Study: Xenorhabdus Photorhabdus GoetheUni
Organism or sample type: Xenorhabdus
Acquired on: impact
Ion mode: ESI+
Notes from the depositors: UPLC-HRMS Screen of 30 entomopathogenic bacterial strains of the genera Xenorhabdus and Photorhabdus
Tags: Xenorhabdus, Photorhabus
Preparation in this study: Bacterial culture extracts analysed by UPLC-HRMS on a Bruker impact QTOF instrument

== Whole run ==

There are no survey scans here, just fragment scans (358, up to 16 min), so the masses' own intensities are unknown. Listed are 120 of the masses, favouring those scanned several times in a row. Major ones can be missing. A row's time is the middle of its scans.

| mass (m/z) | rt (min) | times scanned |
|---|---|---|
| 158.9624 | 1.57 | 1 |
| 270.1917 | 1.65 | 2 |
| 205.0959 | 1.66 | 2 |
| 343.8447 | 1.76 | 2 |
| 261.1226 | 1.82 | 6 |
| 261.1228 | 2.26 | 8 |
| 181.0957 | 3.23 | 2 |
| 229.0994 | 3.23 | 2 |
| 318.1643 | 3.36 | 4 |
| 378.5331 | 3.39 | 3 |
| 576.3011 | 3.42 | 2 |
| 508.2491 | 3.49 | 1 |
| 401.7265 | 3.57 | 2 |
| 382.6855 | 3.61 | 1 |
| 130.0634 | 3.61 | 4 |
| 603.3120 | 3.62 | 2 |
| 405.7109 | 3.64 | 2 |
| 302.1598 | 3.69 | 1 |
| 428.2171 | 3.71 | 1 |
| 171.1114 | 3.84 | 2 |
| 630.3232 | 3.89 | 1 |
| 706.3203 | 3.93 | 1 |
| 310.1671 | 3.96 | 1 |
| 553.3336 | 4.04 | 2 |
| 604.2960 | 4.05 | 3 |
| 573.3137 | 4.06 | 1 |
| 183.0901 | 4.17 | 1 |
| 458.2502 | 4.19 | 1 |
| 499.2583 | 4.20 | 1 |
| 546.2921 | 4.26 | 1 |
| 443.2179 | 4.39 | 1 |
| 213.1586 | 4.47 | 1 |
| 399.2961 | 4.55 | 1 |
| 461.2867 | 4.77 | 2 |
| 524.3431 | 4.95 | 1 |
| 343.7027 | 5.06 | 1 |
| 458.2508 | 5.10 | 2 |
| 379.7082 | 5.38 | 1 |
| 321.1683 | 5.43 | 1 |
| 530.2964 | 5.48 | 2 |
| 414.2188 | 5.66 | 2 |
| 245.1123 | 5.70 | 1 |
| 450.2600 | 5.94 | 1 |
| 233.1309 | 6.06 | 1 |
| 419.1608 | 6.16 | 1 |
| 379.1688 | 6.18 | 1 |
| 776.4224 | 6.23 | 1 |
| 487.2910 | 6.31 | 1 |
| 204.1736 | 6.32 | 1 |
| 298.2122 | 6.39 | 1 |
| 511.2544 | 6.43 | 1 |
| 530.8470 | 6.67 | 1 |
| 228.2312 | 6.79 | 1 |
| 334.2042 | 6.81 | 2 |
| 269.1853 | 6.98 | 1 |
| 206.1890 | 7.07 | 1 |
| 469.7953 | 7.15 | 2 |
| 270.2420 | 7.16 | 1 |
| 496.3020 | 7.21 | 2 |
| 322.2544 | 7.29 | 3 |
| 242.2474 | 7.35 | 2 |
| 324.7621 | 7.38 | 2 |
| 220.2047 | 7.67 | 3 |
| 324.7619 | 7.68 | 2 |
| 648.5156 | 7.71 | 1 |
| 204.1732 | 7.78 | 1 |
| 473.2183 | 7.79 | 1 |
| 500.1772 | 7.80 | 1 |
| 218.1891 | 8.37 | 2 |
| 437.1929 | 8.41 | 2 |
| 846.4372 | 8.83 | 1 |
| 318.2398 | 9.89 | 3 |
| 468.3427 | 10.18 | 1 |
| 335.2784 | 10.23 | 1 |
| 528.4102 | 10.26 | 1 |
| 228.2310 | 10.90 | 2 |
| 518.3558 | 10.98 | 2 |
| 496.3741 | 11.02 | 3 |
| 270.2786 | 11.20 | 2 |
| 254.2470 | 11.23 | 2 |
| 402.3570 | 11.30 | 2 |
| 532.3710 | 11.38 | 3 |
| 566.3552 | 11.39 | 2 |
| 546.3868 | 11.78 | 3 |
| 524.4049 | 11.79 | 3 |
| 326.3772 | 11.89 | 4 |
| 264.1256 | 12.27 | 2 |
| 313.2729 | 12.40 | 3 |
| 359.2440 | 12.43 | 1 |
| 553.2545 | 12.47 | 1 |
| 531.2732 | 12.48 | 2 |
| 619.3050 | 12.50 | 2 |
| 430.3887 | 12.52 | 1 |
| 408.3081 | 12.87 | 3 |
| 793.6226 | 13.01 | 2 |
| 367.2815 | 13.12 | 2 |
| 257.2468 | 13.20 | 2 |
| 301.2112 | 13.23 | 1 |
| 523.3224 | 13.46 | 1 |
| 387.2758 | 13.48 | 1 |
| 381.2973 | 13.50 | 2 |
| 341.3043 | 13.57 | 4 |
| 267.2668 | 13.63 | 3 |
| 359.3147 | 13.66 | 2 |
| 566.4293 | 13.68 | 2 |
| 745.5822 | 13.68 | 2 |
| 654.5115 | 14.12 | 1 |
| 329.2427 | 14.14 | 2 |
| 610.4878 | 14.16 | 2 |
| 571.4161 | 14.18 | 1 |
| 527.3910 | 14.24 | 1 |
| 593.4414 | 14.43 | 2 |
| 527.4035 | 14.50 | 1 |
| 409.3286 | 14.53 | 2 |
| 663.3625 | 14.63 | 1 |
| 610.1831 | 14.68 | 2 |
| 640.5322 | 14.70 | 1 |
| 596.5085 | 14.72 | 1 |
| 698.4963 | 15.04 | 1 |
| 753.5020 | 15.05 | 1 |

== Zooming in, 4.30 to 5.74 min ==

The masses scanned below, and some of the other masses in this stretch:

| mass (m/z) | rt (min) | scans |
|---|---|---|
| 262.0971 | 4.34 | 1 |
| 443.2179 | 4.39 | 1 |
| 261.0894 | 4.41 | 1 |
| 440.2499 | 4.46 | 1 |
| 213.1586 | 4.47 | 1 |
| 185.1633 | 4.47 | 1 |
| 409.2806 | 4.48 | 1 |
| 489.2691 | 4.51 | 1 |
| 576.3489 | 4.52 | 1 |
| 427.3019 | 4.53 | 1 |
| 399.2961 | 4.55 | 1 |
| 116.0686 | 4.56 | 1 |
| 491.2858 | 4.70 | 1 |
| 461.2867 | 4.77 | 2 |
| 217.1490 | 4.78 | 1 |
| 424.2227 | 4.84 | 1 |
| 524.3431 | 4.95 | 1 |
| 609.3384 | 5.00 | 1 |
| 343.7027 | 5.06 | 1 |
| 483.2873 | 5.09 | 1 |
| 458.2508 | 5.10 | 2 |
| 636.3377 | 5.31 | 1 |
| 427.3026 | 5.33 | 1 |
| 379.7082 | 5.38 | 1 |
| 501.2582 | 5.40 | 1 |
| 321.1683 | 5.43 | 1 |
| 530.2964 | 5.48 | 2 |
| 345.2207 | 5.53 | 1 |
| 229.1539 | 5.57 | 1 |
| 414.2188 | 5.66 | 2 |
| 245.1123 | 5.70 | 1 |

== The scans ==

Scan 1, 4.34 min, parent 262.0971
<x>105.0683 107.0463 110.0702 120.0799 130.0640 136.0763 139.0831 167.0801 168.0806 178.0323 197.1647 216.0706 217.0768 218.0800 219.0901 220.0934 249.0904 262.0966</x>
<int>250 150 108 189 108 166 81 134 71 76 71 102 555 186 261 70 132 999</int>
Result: Composition C16H12N3O+; not identified further. This scan alone may not settle the call.

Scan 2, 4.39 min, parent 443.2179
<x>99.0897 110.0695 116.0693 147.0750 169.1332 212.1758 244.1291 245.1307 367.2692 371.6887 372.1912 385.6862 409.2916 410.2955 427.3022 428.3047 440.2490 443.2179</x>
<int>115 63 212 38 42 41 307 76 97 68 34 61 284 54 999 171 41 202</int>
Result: Fragments with one fitting formula: 116.0693 C5H10NO2+, 99.0897 C5H11N2+. Formula: undetermined. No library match.

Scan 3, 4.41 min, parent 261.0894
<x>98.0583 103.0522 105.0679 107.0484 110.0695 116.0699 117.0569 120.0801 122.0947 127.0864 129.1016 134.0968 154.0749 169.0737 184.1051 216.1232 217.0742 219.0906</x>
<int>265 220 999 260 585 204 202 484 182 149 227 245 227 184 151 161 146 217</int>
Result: Fragments with one fitting formula: 120.0801 C8H10N+, 116.0699 C5H10NO2+. Often a marker: 120.0801 (phenylalanine immonium); isomers are possible. Formula: undetermined. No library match.

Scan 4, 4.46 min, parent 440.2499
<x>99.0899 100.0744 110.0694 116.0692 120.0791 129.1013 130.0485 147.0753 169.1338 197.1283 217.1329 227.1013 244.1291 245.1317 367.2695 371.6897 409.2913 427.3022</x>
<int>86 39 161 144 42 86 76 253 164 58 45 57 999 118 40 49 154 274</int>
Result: Best ion formula, uncertain: C20H34N5O6+.
Structure candidates for C20H33N5O6 [M+H]+, most likely first:
  CC(C)C(NC(=O)C1CCCN1)C(=O)N1CCCC1C(=O)NC(CCC(N)=O)C(=O)O (in silico): 0.19
  not listed: 0.81
Fragment ions:
  m/z 227.1013 C10H15N2O4+
  m/z 217.1329 C13H17N2O+
  m/z 169.1338 C9H17N2O+
  m/z 147.0753 C5H11N2O3+
  m/z 130.0485 C5H8NO3+
  m/z 129.1013 C6H13N2O+
  m/z 120.0791 C8H10N+
  m/z 116.0692 C5H10NO2+
  m/z 110.0694 C5H8N3+
  m/z 99.0899 C5H11N2+

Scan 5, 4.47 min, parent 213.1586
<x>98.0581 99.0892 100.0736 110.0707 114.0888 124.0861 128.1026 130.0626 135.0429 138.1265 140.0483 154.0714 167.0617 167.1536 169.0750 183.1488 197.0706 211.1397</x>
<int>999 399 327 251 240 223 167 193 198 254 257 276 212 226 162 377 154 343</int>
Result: Best ion formula, uncertain: C11H21N2O2+.
Fragment ions:
  m/z 183.1488 C10H19N2O+ loss of CH2O
  m/z 167.1536 C10H19N2+ loss of CH2O2
  m/z 138.1265 C9H16N+ loss of C2H5NO2
  m/z 114.0888 C6H12NO+ loss of C5H9NO
  m/z 100.0736 C5H10NO+
  m/z 99.0892 C5H11N2+
  m/z 98.0581 C5H8NO+

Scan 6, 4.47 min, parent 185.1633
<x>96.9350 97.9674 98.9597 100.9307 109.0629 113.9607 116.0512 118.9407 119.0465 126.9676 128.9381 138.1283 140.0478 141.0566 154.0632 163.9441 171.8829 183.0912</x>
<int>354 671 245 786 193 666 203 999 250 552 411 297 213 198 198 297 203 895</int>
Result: Best ion formula, uncertain: C10H21N2O+. This scan alone may not settle the call. Much of the strong signal is not assigned to this ion.

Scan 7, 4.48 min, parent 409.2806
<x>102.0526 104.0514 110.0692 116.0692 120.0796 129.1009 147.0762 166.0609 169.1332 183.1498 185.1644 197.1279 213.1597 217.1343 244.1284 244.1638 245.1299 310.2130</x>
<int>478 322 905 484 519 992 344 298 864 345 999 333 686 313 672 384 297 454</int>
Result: Fragments with one fitting formula: 116.0692 C5H10NO2+, 102.0526 C4H8NO2+. Formula: undetermined. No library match.

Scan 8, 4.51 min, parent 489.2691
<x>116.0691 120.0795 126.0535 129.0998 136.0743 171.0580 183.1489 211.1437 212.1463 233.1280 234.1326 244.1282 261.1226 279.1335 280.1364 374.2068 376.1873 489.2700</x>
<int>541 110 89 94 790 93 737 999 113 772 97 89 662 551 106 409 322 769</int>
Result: Tentatively CC(C)CC(N)C(=O)N1CCCC1C(=O)NC(Cc1ccc(O)cc1)C(=O)N1CCCC1C(=O)O or a related isomer (C25H36N4O6, [M+H]+). Likely class: Polypeptides.
Structure candidates for C25H36N4O6 [M+H]+, most likely first:
  CC(C)CC(N)C(=O)N1CCCC1C(=O)NC(Cc1ccc(O)cc1)C(=O)N1CCCC1C(=O)O: 0.34
  CCC(C)C(N)C(=O)N1CCCC1C(=O)NC(Cc1ccc(O)cc1)C(=O)N1CCCC1C(=O)O (in silico): 0.06
  not listed: 0.60
Fragment ions:
  m/z 489.2700 C25H37N4O6+ precursor
  m/z 183.1489 C10H19N2O+
  m/z 171.0580 C3H11N2O6+
  m/z 136.0743 C8H10NO+
  m/z 129.0998 C6H13N2O+
  m/z 126.0535 C6H8NO2+
  m/z 120.0795 C8H10N+
  m/z 116.0691 C5H10NO2+

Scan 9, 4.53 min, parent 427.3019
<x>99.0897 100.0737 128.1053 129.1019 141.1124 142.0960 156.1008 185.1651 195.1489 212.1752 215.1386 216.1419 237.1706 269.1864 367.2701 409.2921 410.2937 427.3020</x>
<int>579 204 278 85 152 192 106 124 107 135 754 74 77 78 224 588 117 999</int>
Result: Likely leupeptin, CC(=O)NC(CC(C)C)C(=O)NC(CC(C)C)C(=O)NC(C=O)CCCNC(=N)N or a close isomer (C20H38N6O4, [M+H]+). Likely class: Carboxylic acids and derivatives.
Structure candidates for C20H38N6O4 [M+H]+, most likely first:
  leupeptin, CC(=O)NC(CC(C)C)C(=O)NC(CC(C)C)C(=O)NC(C=O)CCCNC(=N)N: 0.23
  Acetyl-leucyl-isoleucyl-argininal, CCC(C)C(NC(=O)C(CC(C)C)NC(C)=O)C(=O)NC(C=O)CCCNC(=N)N: 0.03
  not listed: 0.74
Fragment ions:
  m/z 427.3020 C20H39N6O4+ precursor
  m/z 409.2921 C20H37N6O3+ loss of H2O
  m/z 367.2701 C19H35N4O3+ loss of CH4N2O
  m/z 237.1706 C12H21N4O+
  m/z 195.1489 C11H19N2O+
  m/z 185.1651 C10H21N2O+
  m/z 156.1008 C8H14NO2+
  m/z 142.0960 C6H12N3O+
  m/z 141.1124 C6H13N4+
  m/z 129.1019 C6H13N2O+
  m/z 128.1053 C7H14NO+
  m/z 100.0737 C5H10NO+
  m/z 99.0897 C5H11N2+

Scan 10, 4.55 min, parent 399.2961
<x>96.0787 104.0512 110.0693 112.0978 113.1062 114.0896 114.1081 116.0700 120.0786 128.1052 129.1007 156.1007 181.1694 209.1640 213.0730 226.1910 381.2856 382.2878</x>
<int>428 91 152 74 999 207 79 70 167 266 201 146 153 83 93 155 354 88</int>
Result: Best ion formula, uncertain: C20H39N4O4+.
Fragment ions:
  m/z 381.2856 C20H37N4O3+ loss of H2O
  m/z 209.1640 C12H21N2O+
  m/z 181.1694 C11H21N2+
  m/z 156.1007 C8H14NO2+
  m/z 129.1007 C6H13N2O+
  m/z 128.1052 C7H14NO+
  m/z 120.0786 C8H10N+
  m/z 116.0700 C5H10NO2+
  m/z 114.0896 C6H12NO+
  m/z 113.1062 C6H13N2+
  m/z 110.0693 C5H8N3+
  m/z 96.0787 C6H10N+

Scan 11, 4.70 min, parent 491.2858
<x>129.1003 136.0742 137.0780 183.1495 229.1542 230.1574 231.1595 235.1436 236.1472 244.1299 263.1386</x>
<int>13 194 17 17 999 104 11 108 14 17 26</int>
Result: Composition C25H39N4O6+; not identified further. Likely class: Carboxylic acids and derivatives.
Fragment ions:
  m/z 136.0742 C8H10NO+

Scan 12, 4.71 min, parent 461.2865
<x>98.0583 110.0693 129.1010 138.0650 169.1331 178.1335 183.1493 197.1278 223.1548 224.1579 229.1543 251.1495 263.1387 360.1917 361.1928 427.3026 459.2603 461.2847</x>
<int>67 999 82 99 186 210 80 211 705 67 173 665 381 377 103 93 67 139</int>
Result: Best ion formula, uncertain: C23H37N6O4+.
Fragment ions:
  m/z 461.2847 C23H37N6O4+ precursor
  m/z 263.1387 C14H19N2O3+
  m/z 197.1278 C10H17N2O2+
  m/z 183.1493 C10H19N2O+
  m/z 169.1331 C9H17N2O+
  m/z 138.0650 C6H8N3O+
  m/z 129.1010 C6H13N2O+
  m/z 110.0693 C5H8N3+
  m/z 98.0583 C5H8NO+

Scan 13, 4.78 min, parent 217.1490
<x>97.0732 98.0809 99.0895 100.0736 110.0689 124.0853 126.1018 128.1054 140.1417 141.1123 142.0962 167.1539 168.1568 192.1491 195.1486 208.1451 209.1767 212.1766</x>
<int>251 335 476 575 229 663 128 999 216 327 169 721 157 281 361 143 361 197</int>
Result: Fragments with one fitting formula: 140.1417 C9H18N+. Formula: undetermined. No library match.

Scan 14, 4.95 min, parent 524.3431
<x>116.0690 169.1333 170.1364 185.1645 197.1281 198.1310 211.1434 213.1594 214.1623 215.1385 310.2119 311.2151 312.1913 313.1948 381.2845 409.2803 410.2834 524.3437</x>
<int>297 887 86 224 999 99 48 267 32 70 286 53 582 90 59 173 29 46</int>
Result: C26H46N5O6+; most likely C26H45N5O6 as [M+H]+. No structure assigned. Likely class: Polypeptides.
Structure candidates for C26H45N5O6 [M+H]+, most likely first:
  CC(C)CC(NC(=O)C(N)C(C)C)C(=O)N1CCCC1C(=O)NC(C(=O)N1CCCC1C(=O)O)C(C)C: 0.45
  CCC(C)C(NC(=O)C(N)C(C)C)C(=O)N1CCCC1C(=O)NC(C(=O)N1CCCC1C(=O)O)C(C)C (in silico): 0.05
  not listed: 0.50
Fragment ions:
  m/z 524.3437 C26H46N5O6+ precursor
  m/z 312.1913 C15H26N3O4+
  m/z 310.2119 C16H28N3O3+
  m/z 211.1434 C11H19N2O2+
  m/z 197.1281 C10H17N2O2+
  m/z 185.1645 C10H21N2O+
  m/z 169.1333 C9H17N2O+
  m/z 116.0690 C5H10NO2+

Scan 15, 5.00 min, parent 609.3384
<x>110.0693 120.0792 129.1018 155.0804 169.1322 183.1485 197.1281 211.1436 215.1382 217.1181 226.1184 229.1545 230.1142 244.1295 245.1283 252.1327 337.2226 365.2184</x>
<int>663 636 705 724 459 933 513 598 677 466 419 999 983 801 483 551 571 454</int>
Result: Formula: undetermined. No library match.

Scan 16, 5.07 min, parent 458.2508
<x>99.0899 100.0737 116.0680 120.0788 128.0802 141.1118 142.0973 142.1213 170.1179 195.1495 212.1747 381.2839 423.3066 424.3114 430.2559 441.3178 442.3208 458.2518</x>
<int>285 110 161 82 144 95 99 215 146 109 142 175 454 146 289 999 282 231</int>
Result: Best ion formula, uncertain: C22H32N7O4+. This scan alone may not settle the call. Much of the strong signal is not assigned to this ion.

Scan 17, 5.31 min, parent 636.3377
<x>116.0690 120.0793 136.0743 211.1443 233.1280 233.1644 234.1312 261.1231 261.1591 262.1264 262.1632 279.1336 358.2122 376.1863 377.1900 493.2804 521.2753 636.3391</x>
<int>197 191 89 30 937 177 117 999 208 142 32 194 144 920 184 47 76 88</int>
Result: C34H46N5O7+; most likely C34H45N5O7 as [M+H]+. No structure assigned.
Structure candidates for C34H45N5O7 [M+H]+, most likely first:
  CCC(C)C(NC(=O)C(N)Cc1ccccc1)C(=O)N1CCCC1C(=O)NC(Cc1ccc(O)cc1)C(=O)N1CCCC1C(=O)O (in silico): 0.07
  CC(C)CC(NC(=O)C(N)Cc1ccccc1)C(=O)N1CCCC1C(=O)NC(Cc1ccc(O)cc1)C(=O)N1CCCC1C(=O)O (in silico): 0.05
  not listed: 0.88
Fragment ions:
  m/z 636.3391 C34H46N5O7+ precursor
  m/z 521.2753 C29H37N4O5+
  m/z 233.1644 C14H21N2O+
  m/z 136.0743 C8H10NO+
  m/z 120.0793 C8H10N+
  m/z 116.0690 C5H10NO2+

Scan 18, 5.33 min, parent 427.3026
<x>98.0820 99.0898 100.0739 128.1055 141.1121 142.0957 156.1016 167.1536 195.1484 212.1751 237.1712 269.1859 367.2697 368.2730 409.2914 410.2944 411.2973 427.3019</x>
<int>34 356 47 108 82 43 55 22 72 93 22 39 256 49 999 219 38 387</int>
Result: Tentative: leupeptin (C20H38N6O4, [M+H]+), CC(=O)NC(CC(C)C)C(=O)NC(CC(C)C)C(=O)NC(C=O)CCCN=C(N)N, or a close isomer. Class: Carboxylic acids and derivatives.
Fragment ions:
  m/z 427.3019 C20H39N6O4+ precursor
  m/z 409.2914 C20H37N6O3+ loss of H2O
  m/z 367.2697 C19H35N4O3+ loss of CH4N2O
  m/z 237.1712 C12H21N4O+
  m/z 142.0957 C6H12N3O+
  m/z 141.1121 C6H13N4+
  m/z 99.0898 C5H11N2+

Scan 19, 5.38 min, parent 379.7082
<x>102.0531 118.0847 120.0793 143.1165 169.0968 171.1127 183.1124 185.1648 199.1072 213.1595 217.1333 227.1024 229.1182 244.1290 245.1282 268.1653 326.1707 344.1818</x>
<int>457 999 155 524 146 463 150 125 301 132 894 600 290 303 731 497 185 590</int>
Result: Fragments with one fitting formula: 118.0847 C5H12NO2+, 102.0531 C4H8NO2+. Formula: undetermined. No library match.

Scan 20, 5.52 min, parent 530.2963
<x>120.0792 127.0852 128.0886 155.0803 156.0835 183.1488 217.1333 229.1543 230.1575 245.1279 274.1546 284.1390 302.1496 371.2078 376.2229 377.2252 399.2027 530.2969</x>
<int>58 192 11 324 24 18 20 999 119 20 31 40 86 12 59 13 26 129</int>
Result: C27H40N5O6+; most likely C27H39N5O6 as [M+H]+. No structure assigned. Likely class: Polypeptides.
Structure candidates for C27H39N5O6 [M+H]+, most likely first:
  CCC(C)C(NC(=O)C1CCCN1C(=O)C(Cc1ccccc1)NC(=O)C1CCCN1C(=O)CN)C(=O)O: 0.49
  CC(C)CC(NC(=O)C1CCCN1C(=O)C(Cc1ccccc1)NC(=O)C1CCCN1C(=O)CN)C(=O)O: 0.21
  not listed: 0.30
Fragment ions:
  m/z 530.2969 C27H40N5O6+ precursor
  m/z 302.1496 C16H20N3O3+
  m/z 155.0803 C7H11N2O2+
  m/z 127.0852 C6H11N2O+
  m/z 120.0792 C8H10N+

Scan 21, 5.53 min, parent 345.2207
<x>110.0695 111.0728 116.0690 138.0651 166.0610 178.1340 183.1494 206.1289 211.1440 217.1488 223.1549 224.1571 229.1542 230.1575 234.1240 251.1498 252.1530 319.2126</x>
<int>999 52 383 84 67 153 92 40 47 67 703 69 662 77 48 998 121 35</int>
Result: Reads as magnesium adduct ion (MgC13H34N2O5Na+).

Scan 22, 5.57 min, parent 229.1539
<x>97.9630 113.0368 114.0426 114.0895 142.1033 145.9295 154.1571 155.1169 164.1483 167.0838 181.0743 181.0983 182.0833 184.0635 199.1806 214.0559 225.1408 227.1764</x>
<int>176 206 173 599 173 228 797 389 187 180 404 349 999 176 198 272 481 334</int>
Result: Composition C11H21N2O3+; not identified further. This scan alone may not settle the call. Much of the strong signal is not assigned to this ion.

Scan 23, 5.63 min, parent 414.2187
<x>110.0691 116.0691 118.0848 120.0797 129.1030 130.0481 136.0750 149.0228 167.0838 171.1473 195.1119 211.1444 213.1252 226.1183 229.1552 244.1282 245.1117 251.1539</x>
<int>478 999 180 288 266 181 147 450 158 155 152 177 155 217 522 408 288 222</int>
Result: Fragments with one fitting formula: 118.0848 C5H12NO2+, 116.0691 C5H10NO2+. Candidate ion formulas, none certain: C23H32N3O2S+, score 0.15. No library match.

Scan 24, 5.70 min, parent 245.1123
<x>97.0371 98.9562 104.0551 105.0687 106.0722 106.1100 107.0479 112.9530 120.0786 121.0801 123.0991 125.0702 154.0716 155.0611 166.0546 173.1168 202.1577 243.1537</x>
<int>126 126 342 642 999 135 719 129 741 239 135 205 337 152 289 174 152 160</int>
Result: Best ion formula, uncertain: C10H17N2O5+. This spectrum alone may not be enough to confirm it.
Fragment ions:
  m/z 173.1168 C9H17O3+ loss of CN2O2
  m/z 125.0702 C6H9N2O+
  m/z 120.0786 C8H10N+
  m/z 107.0479 C7H7O+
  m/z 105.0687 C8H9+
  m/z 97.0371 C4H5N2O+

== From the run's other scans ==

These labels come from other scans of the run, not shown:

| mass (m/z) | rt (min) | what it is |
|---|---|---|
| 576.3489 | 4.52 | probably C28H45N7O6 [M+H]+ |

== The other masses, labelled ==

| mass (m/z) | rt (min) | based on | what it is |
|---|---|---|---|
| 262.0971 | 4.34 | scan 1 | probably C16H12N3O+ |
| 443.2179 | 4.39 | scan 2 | unknown |
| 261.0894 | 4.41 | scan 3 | unknown |
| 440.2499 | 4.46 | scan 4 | tentatively C20H34N5O6+ |
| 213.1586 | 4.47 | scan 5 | tentatively C11H21N2O2+ |
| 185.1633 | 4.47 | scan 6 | tentatively C10H21N2O+ (the spectrum may be mixed) |
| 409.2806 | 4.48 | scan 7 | unknown |
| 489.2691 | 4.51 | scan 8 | tentatively CC(C)CC(N)C(=O)N1CCCC1C(=O)NC(Cc1ccc(O)cc1)C(=O)N1CCCC1C(=O)O or an isomer, C25H36N4O6 [M+H]+ |
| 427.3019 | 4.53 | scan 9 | likely leupeptin or an isomer, C20H38N6O4 [M+H]+ |
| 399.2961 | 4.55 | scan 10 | tentatively C20H39N4O4+ |
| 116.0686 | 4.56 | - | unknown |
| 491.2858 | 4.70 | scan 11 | C25H39N4O6+ |
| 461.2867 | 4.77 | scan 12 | tentatively C23H37N6O4+ |
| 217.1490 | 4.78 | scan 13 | unknown |
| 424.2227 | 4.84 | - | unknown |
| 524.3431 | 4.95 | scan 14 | probably C26H45N5O6 [M+H]+ |
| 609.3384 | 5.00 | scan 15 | unknown |
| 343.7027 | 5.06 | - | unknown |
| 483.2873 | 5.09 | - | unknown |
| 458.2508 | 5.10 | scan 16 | tentatively C22H32N7O4+ (the spectrum may be mixed) |
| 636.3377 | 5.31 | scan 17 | probably C34H45N5O7 [M+H]+ |
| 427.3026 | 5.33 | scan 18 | tentatively leupeptin or an isomer, C20H38N6O4 [M+H]+ |
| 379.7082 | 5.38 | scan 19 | unknown |
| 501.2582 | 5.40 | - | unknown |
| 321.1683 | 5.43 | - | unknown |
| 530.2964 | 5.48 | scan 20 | probably C27H39N5O6 [M+H]+ |
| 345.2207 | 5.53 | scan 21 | probably a magnesium adduct ion |
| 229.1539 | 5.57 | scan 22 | probably C11H21N2O3+ (the spectrum may be mixed) |
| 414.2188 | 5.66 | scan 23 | unknown |
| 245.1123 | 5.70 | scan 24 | tentatively C10H17N2O5+ |